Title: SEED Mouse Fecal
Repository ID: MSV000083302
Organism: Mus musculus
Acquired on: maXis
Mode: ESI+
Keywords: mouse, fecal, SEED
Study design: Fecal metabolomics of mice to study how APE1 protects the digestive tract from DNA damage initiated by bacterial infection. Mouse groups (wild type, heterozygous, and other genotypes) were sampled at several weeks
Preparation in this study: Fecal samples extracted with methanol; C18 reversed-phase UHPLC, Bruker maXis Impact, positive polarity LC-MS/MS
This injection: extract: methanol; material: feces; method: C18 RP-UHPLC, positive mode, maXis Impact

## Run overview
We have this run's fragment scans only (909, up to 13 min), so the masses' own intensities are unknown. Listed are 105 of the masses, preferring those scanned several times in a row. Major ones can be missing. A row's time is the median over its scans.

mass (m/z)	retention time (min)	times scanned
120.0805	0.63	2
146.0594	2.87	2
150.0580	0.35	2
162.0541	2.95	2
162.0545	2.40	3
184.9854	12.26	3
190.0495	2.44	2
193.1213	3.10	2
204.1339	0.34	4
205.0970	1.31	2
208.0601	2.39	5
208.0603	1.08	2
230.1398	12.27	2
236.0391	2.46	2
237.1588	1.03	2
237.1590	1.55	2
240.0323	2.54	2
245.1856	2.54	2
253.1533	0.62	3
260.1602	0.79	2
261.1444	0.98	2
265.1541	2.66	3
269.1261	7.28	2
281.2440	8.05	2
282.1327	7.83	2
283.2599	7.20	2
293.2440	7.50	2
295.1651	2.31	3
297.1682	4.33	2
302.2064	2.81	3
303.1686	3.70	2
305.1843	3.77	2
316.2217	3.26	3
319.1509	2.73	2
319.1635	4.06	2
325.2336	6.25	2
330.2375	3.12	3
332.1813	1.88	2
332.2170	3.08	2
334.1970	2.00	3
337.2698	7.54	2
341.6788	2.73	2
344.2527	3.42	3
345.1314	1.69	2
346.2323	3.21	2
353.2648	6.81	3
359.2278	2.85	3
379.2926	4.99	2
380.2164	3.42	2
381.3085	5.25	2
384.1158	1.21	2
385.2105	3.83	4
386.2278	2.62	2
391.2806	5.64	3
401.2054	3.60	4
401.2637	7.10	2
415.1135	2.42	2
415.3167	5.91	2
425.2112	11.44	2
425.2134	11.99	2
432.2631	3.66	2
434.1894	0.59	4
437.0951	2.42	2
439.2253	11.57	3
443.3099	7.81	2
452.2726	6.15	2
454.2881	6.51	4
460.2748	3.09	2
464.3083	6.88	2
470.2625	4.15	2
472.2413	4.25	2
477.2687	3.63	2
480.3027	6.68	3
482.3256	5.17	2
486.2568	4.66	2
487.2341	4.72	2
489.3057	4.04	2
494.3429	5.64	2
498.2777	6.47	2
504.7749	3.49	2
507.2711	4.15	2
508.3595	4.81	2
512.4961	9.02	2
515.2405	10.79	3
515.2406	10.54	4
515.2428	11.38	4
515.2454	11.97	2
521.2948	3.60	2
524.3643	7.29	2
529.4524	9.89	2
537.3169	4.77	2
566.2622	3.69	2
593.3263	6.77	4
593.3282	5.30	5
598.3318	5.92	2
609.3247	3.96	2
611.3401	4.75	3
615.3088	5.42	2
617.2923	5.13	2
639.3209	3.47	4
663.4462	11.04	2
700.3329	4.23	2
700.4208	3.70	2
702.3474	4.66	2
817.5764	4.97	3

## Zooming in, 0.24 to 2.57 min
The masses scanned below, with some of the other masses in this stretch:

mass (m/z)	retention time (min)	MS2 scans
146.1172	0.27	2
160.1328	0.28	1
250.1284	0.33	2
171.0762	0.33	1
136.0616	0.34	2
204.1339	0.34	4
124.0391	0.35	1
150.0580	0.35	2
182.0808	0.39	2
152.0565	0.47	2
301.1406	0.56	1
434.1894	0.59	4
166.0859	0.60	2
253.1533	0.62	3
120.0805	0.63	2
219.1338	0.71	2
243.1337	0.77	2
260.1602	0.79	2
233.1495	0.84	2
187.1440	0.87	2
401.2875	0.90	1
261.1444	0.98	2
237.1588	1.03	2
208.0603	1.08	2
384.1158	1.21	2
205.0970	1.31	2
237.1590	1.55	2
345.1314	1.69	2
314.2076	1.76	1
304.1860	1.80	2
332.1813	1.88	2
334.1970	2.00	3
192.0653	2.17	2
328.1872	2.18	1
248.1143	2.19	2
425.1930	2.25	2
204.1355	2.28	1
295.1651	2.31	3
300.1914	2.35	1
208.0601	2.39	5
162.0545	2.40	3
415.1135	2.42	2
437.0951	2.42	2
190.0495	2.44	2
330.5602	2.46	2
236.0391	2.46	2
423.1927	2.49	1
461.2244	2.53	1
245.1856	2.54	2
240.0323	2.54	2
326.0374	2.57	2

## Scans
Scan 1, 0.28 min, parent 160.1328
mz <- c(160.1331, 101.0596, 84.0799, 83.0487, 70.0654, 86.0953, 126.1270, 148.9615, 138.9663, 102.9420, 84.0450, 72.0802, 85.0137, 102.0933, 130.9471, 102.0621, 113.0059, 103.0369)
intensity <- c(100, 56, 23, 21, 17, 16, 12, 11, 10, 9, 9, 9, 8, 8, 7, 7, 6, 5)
The ion is C8H18NO2+. Confidence 0.98.
Assigned peaks:
- m/z 70.0654 C4H8N+
- m/z 72.0802 C4H10N+
- m/z 83.0487 C5H7O+
- m/z 84.0450 C4H6NO+
- m/z 84.0799 C5H10N+
- m/z 86.0953 C5H12N+
- m/z 101.0596 C5H9O2+
- m/z 160.1331 C8H18NO2+ (precursor)

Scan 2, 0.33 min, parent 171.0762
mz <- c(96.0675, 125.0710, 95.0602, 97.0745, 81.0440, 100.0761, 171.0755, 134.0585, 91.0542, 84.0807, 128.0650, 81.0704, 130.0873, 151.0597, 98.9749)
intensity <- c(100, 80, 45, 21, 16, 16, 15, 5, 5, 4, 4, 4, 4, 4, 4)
Tentatively 1-methyl-5-imidazolelactic acid, Cn1cncc1CC(O)C(=O)O (C7H10N2O3, [M+H]+). Confidence 0.62. Class: Azoles.
Assigned peaks:
- m/z 81.0440 C4H5N2+
- m/z 84.0807 C5H10N+
- m/z 95.0602 C5H7N2+
- m/z 97.0745 C5H9N2+
- m/z 100.0761 C5H10NO+
- m/z 125.0710 C6H9N2O+
- m/z 171.0755 C7H11N2O3+ (precursor)
Candidates for C7H10N2O3 [M+H]+, with the chance of each:
- 62% 1-methyl-5-imidazolelactic acid, Cn1cncc1CC(O)C(=O)O
- 7% 2-hydroxy-3-(1-methylimidazol-4-yl)propanoic acid, Cn1cnc(CC(O)C(=O)O)c1
- 31% none of these

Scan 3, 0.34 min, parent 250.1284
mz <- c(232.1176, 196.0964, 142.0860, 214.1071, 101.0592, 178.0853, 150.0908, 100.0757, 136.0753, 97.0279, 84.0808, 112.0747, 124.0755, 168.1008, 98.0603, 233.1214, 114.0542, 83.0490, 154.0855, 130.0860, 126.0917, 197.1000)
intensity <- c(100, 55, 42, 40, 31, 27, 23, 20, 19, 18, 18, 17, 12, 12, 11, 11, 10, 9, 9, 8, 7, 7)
C10H20NO6+; most likely C10H19NO6 as [M+H]+. No structure assigned. Confidence 0.99.
Assigned peaks:
- m/z 83.0490 C5H7O+
- m/z 84.0808 C5H10N+
- m/z 97.0279 C5H5O2+
- m/z 98.0603 C5H8NO+
- m/z 100.0757 C5H10NO+
- m/z 101.0592 C5H9O2+
- m/z 112.0747 C6H10NO+
- m/z 114.0542 C5H8NO2+
- m/z 124.0755 C7H10NO+
- m/z 126.0917 C7H12NO+
- m/z 130.0860 C6H12NO2+
- m/z 136.0753 C8H10NO+
- m/z 142.0860 C7H12NO2+
- m/z 150.0908 C9H12NO+
- m/z 154.0855 C8H12NO2+
- m/z 168.1008 C9H14NO2+
- m/z 178.0853 C10H12NO2+
- m/z 196.0964 C10H14NO3+
- m/z 214.1071 C10H16NO4+
- m/z 232.1176 C10H18NO5+
Candidates for C10H19NO6 [M+H]+, with the chance of each:
- 15% O=C(O)CCCCNCC1(O)OCC(O)C1O
- 8% O=C(O)CCCCNCC(=O)C(O)C(O)CO (in silico)
- 77% none of these

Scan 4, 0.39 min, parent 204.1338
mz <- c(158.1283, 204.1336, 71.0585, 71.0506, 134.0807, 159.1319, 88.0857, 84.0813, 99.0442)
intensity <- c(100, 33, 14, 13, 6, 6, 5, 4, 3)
C8H18N3O3+; most likely C8H17N3O3 as [M+H]+. No structure assigned. Confidence 0.96. Class: Carboxylic acids and derivatives.
Assigned peaks:
- m/z 71.0585 C3H7N2+
- m/z 88.0857 C3H10N3+
- m/z 134.0807 C5H12NO3+
- m/z 158.1283 C7H16N3O+
- m/z 204.1336 C8H18N3O3+ (precursor)

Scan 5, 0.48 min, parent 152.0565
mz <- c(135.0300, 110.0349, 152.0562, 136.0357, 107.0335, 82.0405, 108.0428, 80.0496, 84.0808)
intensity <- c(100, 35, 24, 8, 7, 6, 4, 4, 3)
[M+H]+ of guanine (C5H5N5O); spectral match. Nc1nc(=O)c2[nH]cnc2[nH]1 Ambiguous: Isoguanine (Nc1nc(=O)[nH]c2nc[nH]c12) fits too.
Assigned peaks:
- m/z 110.0349 C4H4N3O+
- m/z 135.0300 C5H3N4O+
- m/z 152.0562 C5H6N5O+ (precursor)

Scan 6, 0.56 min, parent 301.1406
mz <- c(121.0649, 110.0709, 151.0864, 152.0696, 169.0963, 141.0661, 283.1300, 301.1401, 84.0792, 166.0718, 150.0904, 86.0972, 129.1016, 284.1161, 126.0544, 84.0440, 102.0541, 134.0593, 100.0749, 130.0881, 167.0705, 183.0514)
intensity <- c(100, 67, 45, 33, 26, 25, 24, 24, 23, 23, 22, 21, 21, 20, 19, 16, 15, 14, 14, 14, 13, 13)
Precursor loses NH3 to 284.1161, H2O to 283.1300, C5H8O4 to 169.0963. Small ions: 102.0541 C4H8NO2+, 86.0972 C5H12N+, 84.0792 C5H10N+. Tentative formulas, best first: C13H21N2O6+, score 0.34.

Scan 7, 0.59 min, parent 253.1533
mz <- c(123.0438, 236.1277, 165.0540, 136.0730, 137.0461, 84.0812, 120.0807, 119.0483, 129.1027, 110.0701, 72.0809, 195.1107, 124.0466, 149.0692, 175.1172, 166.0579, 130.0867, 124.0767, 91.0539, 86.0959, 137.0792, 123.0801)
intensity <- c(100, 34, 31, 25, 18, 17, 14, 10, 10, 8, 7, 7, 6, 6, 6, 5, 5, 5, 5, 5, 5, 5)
C13H21N2O3+; most likely C13H20N2O3 as [M+H]+. No structure assigned. Confidence 0.91.
Assigned peaks:
- m/z 72.0809 C4H10N+
- m/z 84.0812 C5H10N+
- m/z 86.0959 C5H12N+
- m/z 91.0539 C7H7+
- m/z 119.0483 C8H7O+
- m/z 120.0807 C8H10N+
- m/z 123.0438 C7H7O2+
- m/z 123.0801 C8H11O+
- m/z 124.0767 C7H10NO+
- m/z 129.1027 C6H13N2O+
- m/z 130.0867 C6H12NO2+
- m/z 136.0730 C8H10NO+
- m/z 149.0692 C8H9N2O+
- m/z 165.0540 C9H9O3+
- m/z 195.1107 C10H15N2O2+
- m/z 236.1277 C13H18NO3+
Candidates for C13H20N2O3 [M+H]+, with the chance of each:
- 53% N-(4-aminobutyl)-3-(3,4-dihydroxyphenyl)propanimidic acid, NCCCCNC(=O)CCc1ccc(O)c(O)c1
- 47% none of these

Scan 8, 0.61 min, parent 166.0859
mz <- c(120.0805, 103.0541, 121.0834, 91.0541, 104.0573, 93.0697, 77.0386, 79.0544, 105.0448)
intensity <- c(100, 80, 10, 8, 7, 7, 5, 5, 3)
C9H11NO2, seen as [M+H]+. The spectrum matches Phenylalanine, NC(Cc1ccccc1)C(=O)O (MSI level 2).
Assigned peaks:
- m/z 79.0544 C6H7+ (piece *c1ccccc1)
- m/z 91.0541 C7H7+ benzyl/tropylium
- m/z 93.0697 C7H9+ (piece *Cc1ccccc1)
- m/z 103.0541 C8H7+
- m/z 120.0805 C8H10N+ phenylalanine immonium

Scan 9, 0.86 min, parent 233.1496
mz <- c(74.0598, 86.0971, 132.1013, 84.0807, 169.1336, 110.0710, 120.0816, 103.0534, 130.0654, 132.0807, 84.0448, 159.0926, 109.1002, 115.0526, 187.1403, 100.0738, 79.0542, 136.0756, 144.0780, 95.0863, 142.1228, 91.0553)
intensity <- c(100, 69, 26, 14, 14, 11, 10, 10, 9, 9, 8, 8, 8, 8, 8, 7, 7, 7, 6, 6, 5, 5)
C10H21N2O4+; most likely C10H20N2O4 as [M+H]+. No structure assigned. Confidence 0.94. Class: Carboxylic acids and derivatives.
Assigned peaks:
- m/z 74.0598 C3H8NO+
- m/z 79.0542 C6H7+
- m/z 84.0448 C4H6NO+
- m/z 84.0807 C5H10N+
- m/z 86.0971 C5H12N+
- m/z 91.0553 C7H7+
- m/z 95.0863 C7H11+
- m/z 100.0738 C5H10NO+
- m/z 103.0534 C8H7+
- m/z 109.1002 C8H13+
- m/z 115.0526 C9H7+
- m/z 120.0816 C8H10N+
- m/z 130.0654 C9H8N+
- m/z 132.0807 C9H10N+
- m/z 132.1013 C6H14NO2+
- m/z 136.0756 C8H10NO+
- m/z 142.1228 C8H16NO+
- m/z 169.1336 C9H17N2O+
Candidates for C10H20N2O4 [M+H]+, with the chance of each:
- 18% Thr-Ile, CCC(C)C(NC(=O)C(N)C(C)O)C(=O)O
- 6% Threonylleucine, CC(C)CC(NC(=O)C(N)C(C)O)C(=O)O
- 76% none of these

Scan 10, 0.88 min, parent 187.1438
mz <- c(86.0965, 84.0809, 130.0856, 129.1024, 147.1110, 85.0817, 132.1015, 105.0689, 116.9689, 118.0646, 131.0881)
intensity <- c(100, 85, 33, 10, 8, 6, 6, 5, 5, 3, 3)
C9H19N2O2+; most likely C9H18N2O2 as [M+H]+. No structure assigned. Confidence 0.81. Class: Carboxylic acids and derivatives.
Assigned peaks:
- m/z 84.0809 C5H10N+
- m/z 86.0965 C5H12N+
- m/z 105.0689 C8H9+
- m/z 129.1024 C6H13N2O+
- m/z 130.0856 C6H12NO2+
- m/z 132.1015 C6H14NO2+
- m/z 147.1110 C6H15N2O2+

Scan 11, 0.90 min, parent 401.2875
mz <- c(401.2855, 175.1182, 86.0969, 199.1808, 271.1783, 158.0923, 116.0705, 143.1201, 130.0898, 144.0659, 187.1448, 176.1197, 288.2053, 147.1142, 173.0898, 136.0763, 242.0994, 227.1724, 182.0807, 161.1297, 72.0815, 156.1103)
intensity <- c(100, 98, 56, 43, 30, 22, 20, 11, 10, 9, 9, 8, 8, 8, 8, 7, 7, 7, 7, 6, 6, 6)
C18H37N6O4+; most likely C18H36N6O4 as [M+H]+. No structure assigned. Confidence 0.79. Class: Polypeptides.
Assigned peaks:
- m/z 72.0815 C4H10N+
- m/z 86.0969 C5H12N+
- m/z 116.0705 C5H10NO2+
- m/z 136.0763 C8H10NO+
- m/z 144.0659 C6H10NO3+
- m/z 147.1142 C11H15+
- m/z 158.0923 C6H12N3O2+
- m/z 161.1297 C12H17+
- m/z 175.1182 C6H15N4O2+
- m/z 182.0807 C9H12NO3+
- m/z 199.1808 C11H23N2O+
- m/z 227.1724 C12H23N2O2+
- m/z 288.2053 C17H26N3O+
- m/z 401.2855 C18H37N6O4+ (precursor)
Candidates for C18H36N6O4 [M+H]+, with the chance of each:
- 16% IIR, CCC(C)C(N)C(=O)NC(C(=O)NC(CCCN=C(N)N)C(=O)O)C(C)CC
- 12% leucylisoleucylarginine, CCC(C)C(NC(=O)C(N)CC(C)C)C(=O)NC(CCCN=C(N)N)C(=O)O
- 10% leucylleucylarginine, CC(C)CC(N)C(=O)NC(CC(C)C)C(=O)NC(CCCN=C(N)N)C(=O)O
- 3% isoleucylleucylarginine, CCC(C)C(N)C(=O)NC(CC(C)C)C(=O)NC(CCCN=C(N)N)C(=O)O
- 59% none of these

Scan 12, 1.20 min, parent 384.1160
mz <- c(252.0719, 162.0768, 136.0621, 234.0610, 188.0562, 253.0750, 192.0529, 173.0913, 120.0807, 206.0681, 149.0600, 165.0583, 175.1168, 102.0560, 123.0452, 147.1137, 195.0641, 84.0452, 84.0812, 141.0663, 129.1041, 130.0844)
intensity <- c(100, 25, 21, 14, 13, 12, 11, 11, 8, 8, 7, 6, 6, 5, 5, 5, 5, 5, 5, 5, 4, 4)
Level 3: C14H17N5O8 | [M+H]+ | S-N6-succinyladenosine or isomer | O=C(O)CC(Nc1ncnc2c1ncn2C1OC(CO)C(O)C1O)C(=O)O. Class: Purine nucleosides.
Assigned peaks:
- m/z 252.0719 C9H10N5O4+

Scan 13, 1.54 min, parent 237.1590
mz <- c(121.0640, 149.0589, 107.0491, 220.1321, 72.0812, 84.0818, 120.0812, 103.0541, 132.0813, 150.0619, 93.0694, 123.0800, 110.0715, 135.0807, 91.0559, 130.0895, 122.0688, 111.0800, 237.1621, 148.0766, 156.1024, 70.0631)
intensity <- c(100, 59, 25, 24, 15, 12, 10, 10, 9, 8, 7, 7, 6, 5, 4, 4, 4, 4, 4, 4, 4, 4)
C13H21N2O2+; most likely C13H20N2O2 as [M+H]+. No structure assigned. Confidence 0.96. Class: Benzene and substituted derivatives.
Assigned peaks:
- m/z 72.0812 C4H10N+
- m/z 84.0818 C5H10N+
- m/z 93.0694 C7H9+
- m/z 103.0541 C8H7+
- m/z 107.0491 C7H7O+
- m/z 120.0812 C8H10N+
- m/z 121.0640 C8H9O+
- m/z 123.0800 C8H11O+
- m/z 132.0813 C9H10N+
- m/z 135.0807 C9H11O+
- m/z 149.0589 C9H9O2+
- m/z 220.1321 C13H18NO2+
Candidates for C13H20N2O2 [M+H]+, with the chance of each:
- 17% NCCCCNC(=O)CCc1cccc(O)c1 (in silico)
- 5% N-(4-aminobutyl)-3-(2-hydroxyphenyl)propanamide, NCCCCNC(=O)CCc1ccccc1O
- 78% none of these

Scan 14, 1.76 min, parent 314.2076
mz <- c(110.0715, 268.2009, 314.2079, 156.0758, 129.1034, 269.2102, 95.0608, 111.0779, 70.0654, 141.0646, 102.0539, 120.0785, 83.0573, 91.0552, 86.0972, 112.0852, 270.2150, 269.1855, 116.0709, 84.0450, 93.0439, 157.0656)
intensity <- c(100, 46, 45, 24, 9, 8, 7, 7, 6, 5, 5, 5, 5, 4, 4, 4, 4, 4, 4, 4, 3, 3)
Level 3: related to the [M+H]+ ion of a known compound, CCCCCCCCC(=O)NC(Cc1c[nH]cn1)C(=O)O, with +H2O (+18.0106 Da). That gives C15H28N3O4+. Suggests water added: a hydrated form, or a less dehydrated ion of the same compound. The scaffold is a hypothesis.
Assigned peaks:
- m/z 70.0654 C4H8N+
- m/z 84.0450 C4H6NO+
- m/z 86.0972 C5H12N+
- m/z 93.0439 C5H5N2+
- m/z 95.0608 C5H7N2+
- m/z 102.0539 C4H8NO2+
- m/z 110.0715 C5H8N3+
- m/z 112.0852 C5H10N3+
- m/z 116.0709 C5H10NO2+
- m/z 120.0785 C8H10N+
- m/z 156.0758 C6H10N3O2+
- m/z 268.2009 C14H26N3O2+
- m/z 269.1855 C14H25N2O3+
- m/z 314.2079 C15H28N3O4+ (precursor)

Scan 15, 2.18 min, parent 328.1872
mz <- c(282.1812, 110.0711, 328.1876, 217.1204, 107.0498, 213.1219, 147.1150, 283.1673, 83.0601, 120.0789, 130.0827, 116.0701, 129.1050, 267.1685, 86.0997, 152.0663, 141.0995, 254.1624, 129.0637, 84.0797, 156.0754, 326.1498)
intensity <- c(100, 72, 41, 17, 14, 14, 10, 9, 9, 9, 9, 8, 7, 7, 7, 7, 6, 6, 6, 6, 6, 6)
C15H26N3O5+; most likely C15H25N3O5 as [M+H]+. No structure assigned. A better scan would help confirm this. Confidence 0.79.
Assigned peaks:
- m/z 83.0601 C4H7N2+
- m/z 84.0797 C5H10N+
- m/z 107.0498 C7H7O+
- m/z 110.0711 C5H8N3+
- m/z 116.0701 C5H10NO2+
- m/z 120.0789 C8H10N+
- m/z 129.0637 C5H9N2O2+
- m/z 141.0995 C7H13N2O+
- m/z 147.1150 C11H15+
- m/z 152.0663 C3H10N3O4+
- m/z 156.0754 C6H10N3O2+
- m/z 213.1219 C10H17N2O3+
- m/z 217.1204 C14H17O2+
- m/z 267.1685 C14H23N2O3+
- m/z 282.1812 C14H24N3O3+
- m/z 328.1876 C15H26N3O5+ (precursor)

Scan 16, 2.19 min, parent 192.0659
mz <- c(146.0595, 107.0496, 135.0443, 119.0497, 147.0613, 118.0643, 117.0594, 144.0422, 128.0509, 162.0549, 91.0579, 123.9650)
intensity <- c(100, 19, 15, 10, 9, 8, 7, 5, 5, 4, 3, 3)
Tentatively 5-hydroxyindole-3-acetic acid, O=C(O)Cc1c[nH]c2ccc(O)cc12 (C10H9NO3, [M+H]+). Confidence 0.63.
Assigned peaks:
- m/z 107.0496 C7H7O+
- m/z 118.0643 C8H8N+
- m/z 119.0497 C8H7O+
- m/z 135.0443 C8H7O2+
- m/z 144.0422 C9H6NO+
- m/z 146.0595 C9H8NO+
Candidates for C10H9NO3 [M+H]+, with the chance of each:
- 63% 5-hydroxyindole-3-acetic acid, O=C(O)Cc1c[nH]c2ccc(O)cc12
- 37% none of these

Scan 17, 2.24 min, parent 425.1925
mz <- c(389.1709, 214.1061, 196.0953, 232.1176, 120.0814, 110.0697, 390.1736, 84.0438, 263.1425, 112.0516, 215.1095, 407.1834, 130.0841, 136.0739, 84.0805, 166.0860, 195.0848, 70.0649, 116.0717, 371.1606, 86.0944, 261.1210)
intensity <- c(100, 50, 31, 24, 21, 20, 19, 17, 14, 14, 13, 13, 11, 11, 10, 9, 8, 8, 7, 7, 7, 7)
C20H29N2O8+; most likely C20H28N2O8 as [M+H]+. No structure assigned. Confidence 0.91.
Assigned peaks:
- m/z 70.0649 C4H8N+
- m/z 84.0438 C4H6NO+
- m/z 84.0805 C5H10N+
- m/z 86.0944 C5H12N+
- m/z 116.0717 C5H10NO2+
- m/z 120.0814 C8H10N+
- m/z 130.0841 C6H12NO2+
- m/z 136.0739 C8H10NO+
- m/z 166.0860 C9H12NO2+
- m/z 195.0848 C7H15O6+
- m/z 196.0953 C10H14NO3+
- m/z 214.1061 C10H16NO4+
- m/z 232.1176 C10H18NO5+
- m/z 261.1210 C14H17N2O3+
- m/z 263.1425 C19H19O+
- m/z 371.1606 C20H23N2O5+
- m/z 389.1709 C20H25N2O6+
- m/z 407.1834 C20H27N2O7+
Candidates for C20H28N2O8 [M+H]+, with the chance of each:
- 18% O=C(O)C(Cc1ccccc1)NC(=O)C1CCCN1CC(=O)C(O)C(O)C(O)CO (in silico)
- 6% O=C(O)C(Cc1ccccc1)NC(=O)C1CCCN1CC1(O)OC(CO)C(O)C1O (in silico)
- 76% none of these

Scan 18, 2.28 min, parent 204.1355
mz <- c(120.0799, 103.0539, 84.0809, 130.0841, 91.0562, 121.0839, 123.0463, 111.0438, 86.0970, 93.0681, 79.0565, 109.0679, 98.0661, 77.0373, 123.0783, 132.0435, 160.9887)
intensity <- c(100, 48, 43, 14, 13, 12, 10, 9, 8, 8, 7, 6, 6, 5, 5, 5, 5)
Small ions: 86.0970 C5H12N+, 84.0809 C5H10N+. Tentative formulas, best first: C13H18NO+, score 0.43.

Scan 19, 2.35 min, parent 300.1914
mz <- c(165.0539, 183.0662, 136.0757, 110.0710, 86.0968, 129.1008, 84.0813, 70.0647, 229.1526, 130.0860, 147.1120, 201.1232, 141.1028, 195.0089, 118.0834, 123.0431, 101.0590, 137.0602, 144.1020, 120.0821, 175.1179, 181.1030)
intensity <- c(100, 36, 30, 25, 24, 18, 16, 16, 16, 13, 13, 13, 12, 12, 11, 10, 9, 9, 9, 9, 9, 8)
Ion formula probably C14H26N3O4+. A better scan would help confirm this. Confidence 0.65.
Assigned peaks:
- m/z 70.0647 C4H8N+
- m/z 84.0813 C5H10N+
- m/z 86.0968 C5H12N+
- m/z 101.0590 C5H9O2+
- m/z 110.0710 C5H8N3+
- m/z 123.0431 C7H7O2+
- m/z 129.1008 C6H13N2O+
- m/z 130.0860 C6H12NO2+
- m/z 136.0757 C8H10NO+
- m/z 137.0602 C8H9O2+
- m/z 141.1028 C7H13N2O+
- m/z 144.1020 C7H14NO2+
- m/z 147.1120 C6H15N2O2+
- m/z 165.0539 C9H9O3+
- m/z 183.0662 C9H11O4+
- m/z 201.1232 C9H17N2O3+
- m/z 229.1526 C11H21N2O3+
Candidates for C14H25N3O4 [M+H]+, with the chance of each:
- 11% Leu-Ala-Pro, CC(C)CC(N)C(=O)NC(C)C(=O)N1CCCC1C(=O)O
- 8% Ala-Ile-Pro, CCC(C)C(NC(=O)C(C)N)C(=O)N1CCCC1C(=O)O
- 6% Ile-Ala-Pro, CCC(C)C(N)C(=O)NC(C)C(=O)N1CCCC1C(=O)O
- 6% Ala-Leu-Pro, CC(C)CC(NC(=O)C(C)N)C(=O)N1CCCC1C(=O)O
- 69% none of these

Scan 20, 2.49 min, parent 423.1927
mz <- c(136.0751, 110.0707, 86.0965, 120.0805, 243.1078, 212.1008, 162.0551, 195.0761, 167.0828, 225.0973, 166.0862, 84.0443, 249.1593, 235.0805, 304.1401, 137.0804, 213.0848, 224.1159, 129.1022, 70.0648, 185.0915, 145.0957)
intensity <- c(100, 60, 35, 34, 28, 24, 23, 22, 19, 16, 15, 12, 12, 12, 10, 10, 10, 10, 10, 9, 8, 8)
Small ions: 120.0805 C8H10N+, 86.0965 C5H12N+, 70.0648 C4H8N+. Tentative formulas, best first: C17H31N2O10+, score 0.28; C21H31N2O5S+, score 0.10; C24H27N2O5+, score 0.08.

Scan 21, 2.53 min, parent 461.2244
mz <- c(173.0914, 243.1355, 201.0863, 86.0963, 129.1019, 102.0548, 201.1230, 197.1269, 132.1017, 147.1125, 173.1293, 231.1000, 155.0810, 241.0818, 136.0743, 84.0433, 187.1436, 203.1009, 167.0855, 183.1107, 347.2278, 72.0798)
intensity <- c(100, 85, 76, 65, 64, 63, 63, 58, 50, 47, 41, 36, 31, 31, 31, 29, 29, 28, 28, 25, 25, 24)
C19H33N4O9+; most likely C19H32N4O9 as [M+H]+. No structure assigned. A better scan would help confirm this. Confidence 0.83.
Assigned peaks:
- m/z 72.0798 C4H10N+
- m/z 84.0433 C4H6NO+
- m/z 86.0963 C5H12N+
- m/z 102.0548 C4H8NO2+
- m/z 129.1019 C6H13N2O+
- m/z 132.1017 C6H14NO2+
- m/z 136.0743 C8H10NO+
- m/z 147.1125 C6H15N2O2+
- m/z 155.0810 C7H11N2O2+
- m/z 167.0855 C13H11+
- m/z 173.0914 C7H13N2O3+
- m/z 173.1293 C8H17N2O2+
- m/z 183.1107 C9H15N2O2+
- m/z 187.1436 C9H19N2O2+
- m/z 197.1269 C10H17N2O2+
- m/z 201.0863 C8H13N2O4+
- m/z 201.1230 C9H17N2O3+
- m/z 203.1009 C8H15N2O4+
- m/z 231.1000 C14H15O3+
- m/z 243.1355 C16H19O2+
- m/z 347.2278 C15H31N4O5+

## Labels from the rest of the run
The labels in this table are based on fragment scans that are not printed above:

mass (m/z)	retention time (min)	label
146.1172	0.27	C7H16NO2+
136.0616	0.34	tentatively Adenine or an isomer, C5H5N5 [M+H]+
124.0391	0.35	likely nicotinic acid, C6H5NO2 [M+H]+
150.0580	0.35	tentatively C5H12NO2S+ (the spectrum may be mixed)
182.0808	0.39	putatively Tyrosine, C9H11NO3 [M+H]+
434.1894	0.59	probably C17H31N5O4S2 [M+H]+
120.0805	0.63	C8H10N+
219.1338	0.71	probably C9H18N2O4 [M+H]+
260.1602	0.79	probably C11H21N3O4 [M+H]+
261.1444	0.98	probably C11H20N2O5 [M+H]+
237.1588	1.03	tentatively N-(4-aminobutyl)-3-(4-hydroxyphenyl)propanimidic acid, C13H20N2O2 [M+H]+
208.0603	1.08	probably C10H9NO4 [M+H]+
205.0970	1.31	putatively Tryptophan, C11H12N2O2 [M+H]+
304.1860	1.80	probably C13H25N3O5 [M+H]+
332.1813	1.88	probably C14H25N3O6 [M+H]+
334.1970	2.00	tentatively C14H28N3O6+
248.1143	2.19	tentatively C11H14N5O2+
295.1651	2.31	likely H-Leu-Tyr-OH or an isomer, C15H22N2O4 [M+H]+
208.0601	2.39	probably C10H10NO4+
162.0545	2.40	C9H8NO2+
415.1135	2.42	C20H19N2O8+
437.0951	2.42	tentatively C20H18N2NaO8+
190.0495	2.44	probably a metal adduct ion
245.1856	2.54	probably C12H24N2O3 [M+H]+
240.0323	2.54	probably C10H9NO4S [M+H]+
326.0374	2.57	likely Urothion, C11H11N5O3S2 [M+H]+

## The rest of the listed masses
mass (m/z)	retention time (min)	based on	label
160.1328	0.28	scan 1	C8H18NO2+
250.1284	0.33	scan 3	probably C10H19NO6 [M+H]+
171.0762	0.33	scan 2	tentatively 1-methyl-5-imidazolelactic acid, C7H10N2O3 [M+H]+
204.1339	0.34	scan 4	probably C8H17N3O3 [M+H]+
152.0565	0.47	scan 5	putatively guanine or an isomer, C5H5N5O [M+H]+
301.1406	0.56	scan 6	unknown
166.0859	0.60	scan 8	putatively Phenylalanine, C9H11NO2 [M+H]+
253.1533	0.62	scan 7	probably C13H20N2O3 [M+H]+
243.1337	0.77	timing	probably [M+H-NH3]+ of the molecule that gives 260.1602 (C11H21N3O4)
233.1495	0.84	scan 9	probably C10H20N2O4 [M+H]+
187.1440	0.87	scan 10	probably C9H18N2O2 [M+H]+
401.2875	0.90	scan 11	probably C18H36N6O4 [M+H]+
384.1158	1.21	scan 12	tentatively S-N6-succinyladenosine or an isomer, C14H17N5O8 [M+H]+
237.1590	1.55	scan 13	probably C13H20N2O2 [M+H]+
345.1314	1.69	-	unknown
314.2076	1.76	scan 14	C15H28N3O4+
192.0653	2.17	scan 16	tentatively 5-hydroxyindole-3-acetic acid, C10H9NO3 [M+H]+
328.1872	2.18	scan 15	probably C15H25N3O5 [M+H]+
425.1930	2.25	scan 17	probably C20H28N2O8 [M+H]+
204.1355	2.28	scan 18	unknown
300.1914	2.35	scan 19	tentatively C14H26N3O4+
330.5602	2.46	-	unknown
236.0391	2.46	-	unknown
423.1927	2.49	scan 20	unknown
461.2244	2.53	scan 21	probably C19H32N4O9 [M+H]+

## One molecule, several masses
- At 0.79 min, 2 masses probably come from one molecule, C11H21N3O4: 260.1602 [M+H]+ and 243.1337 [M+H-NH3]+.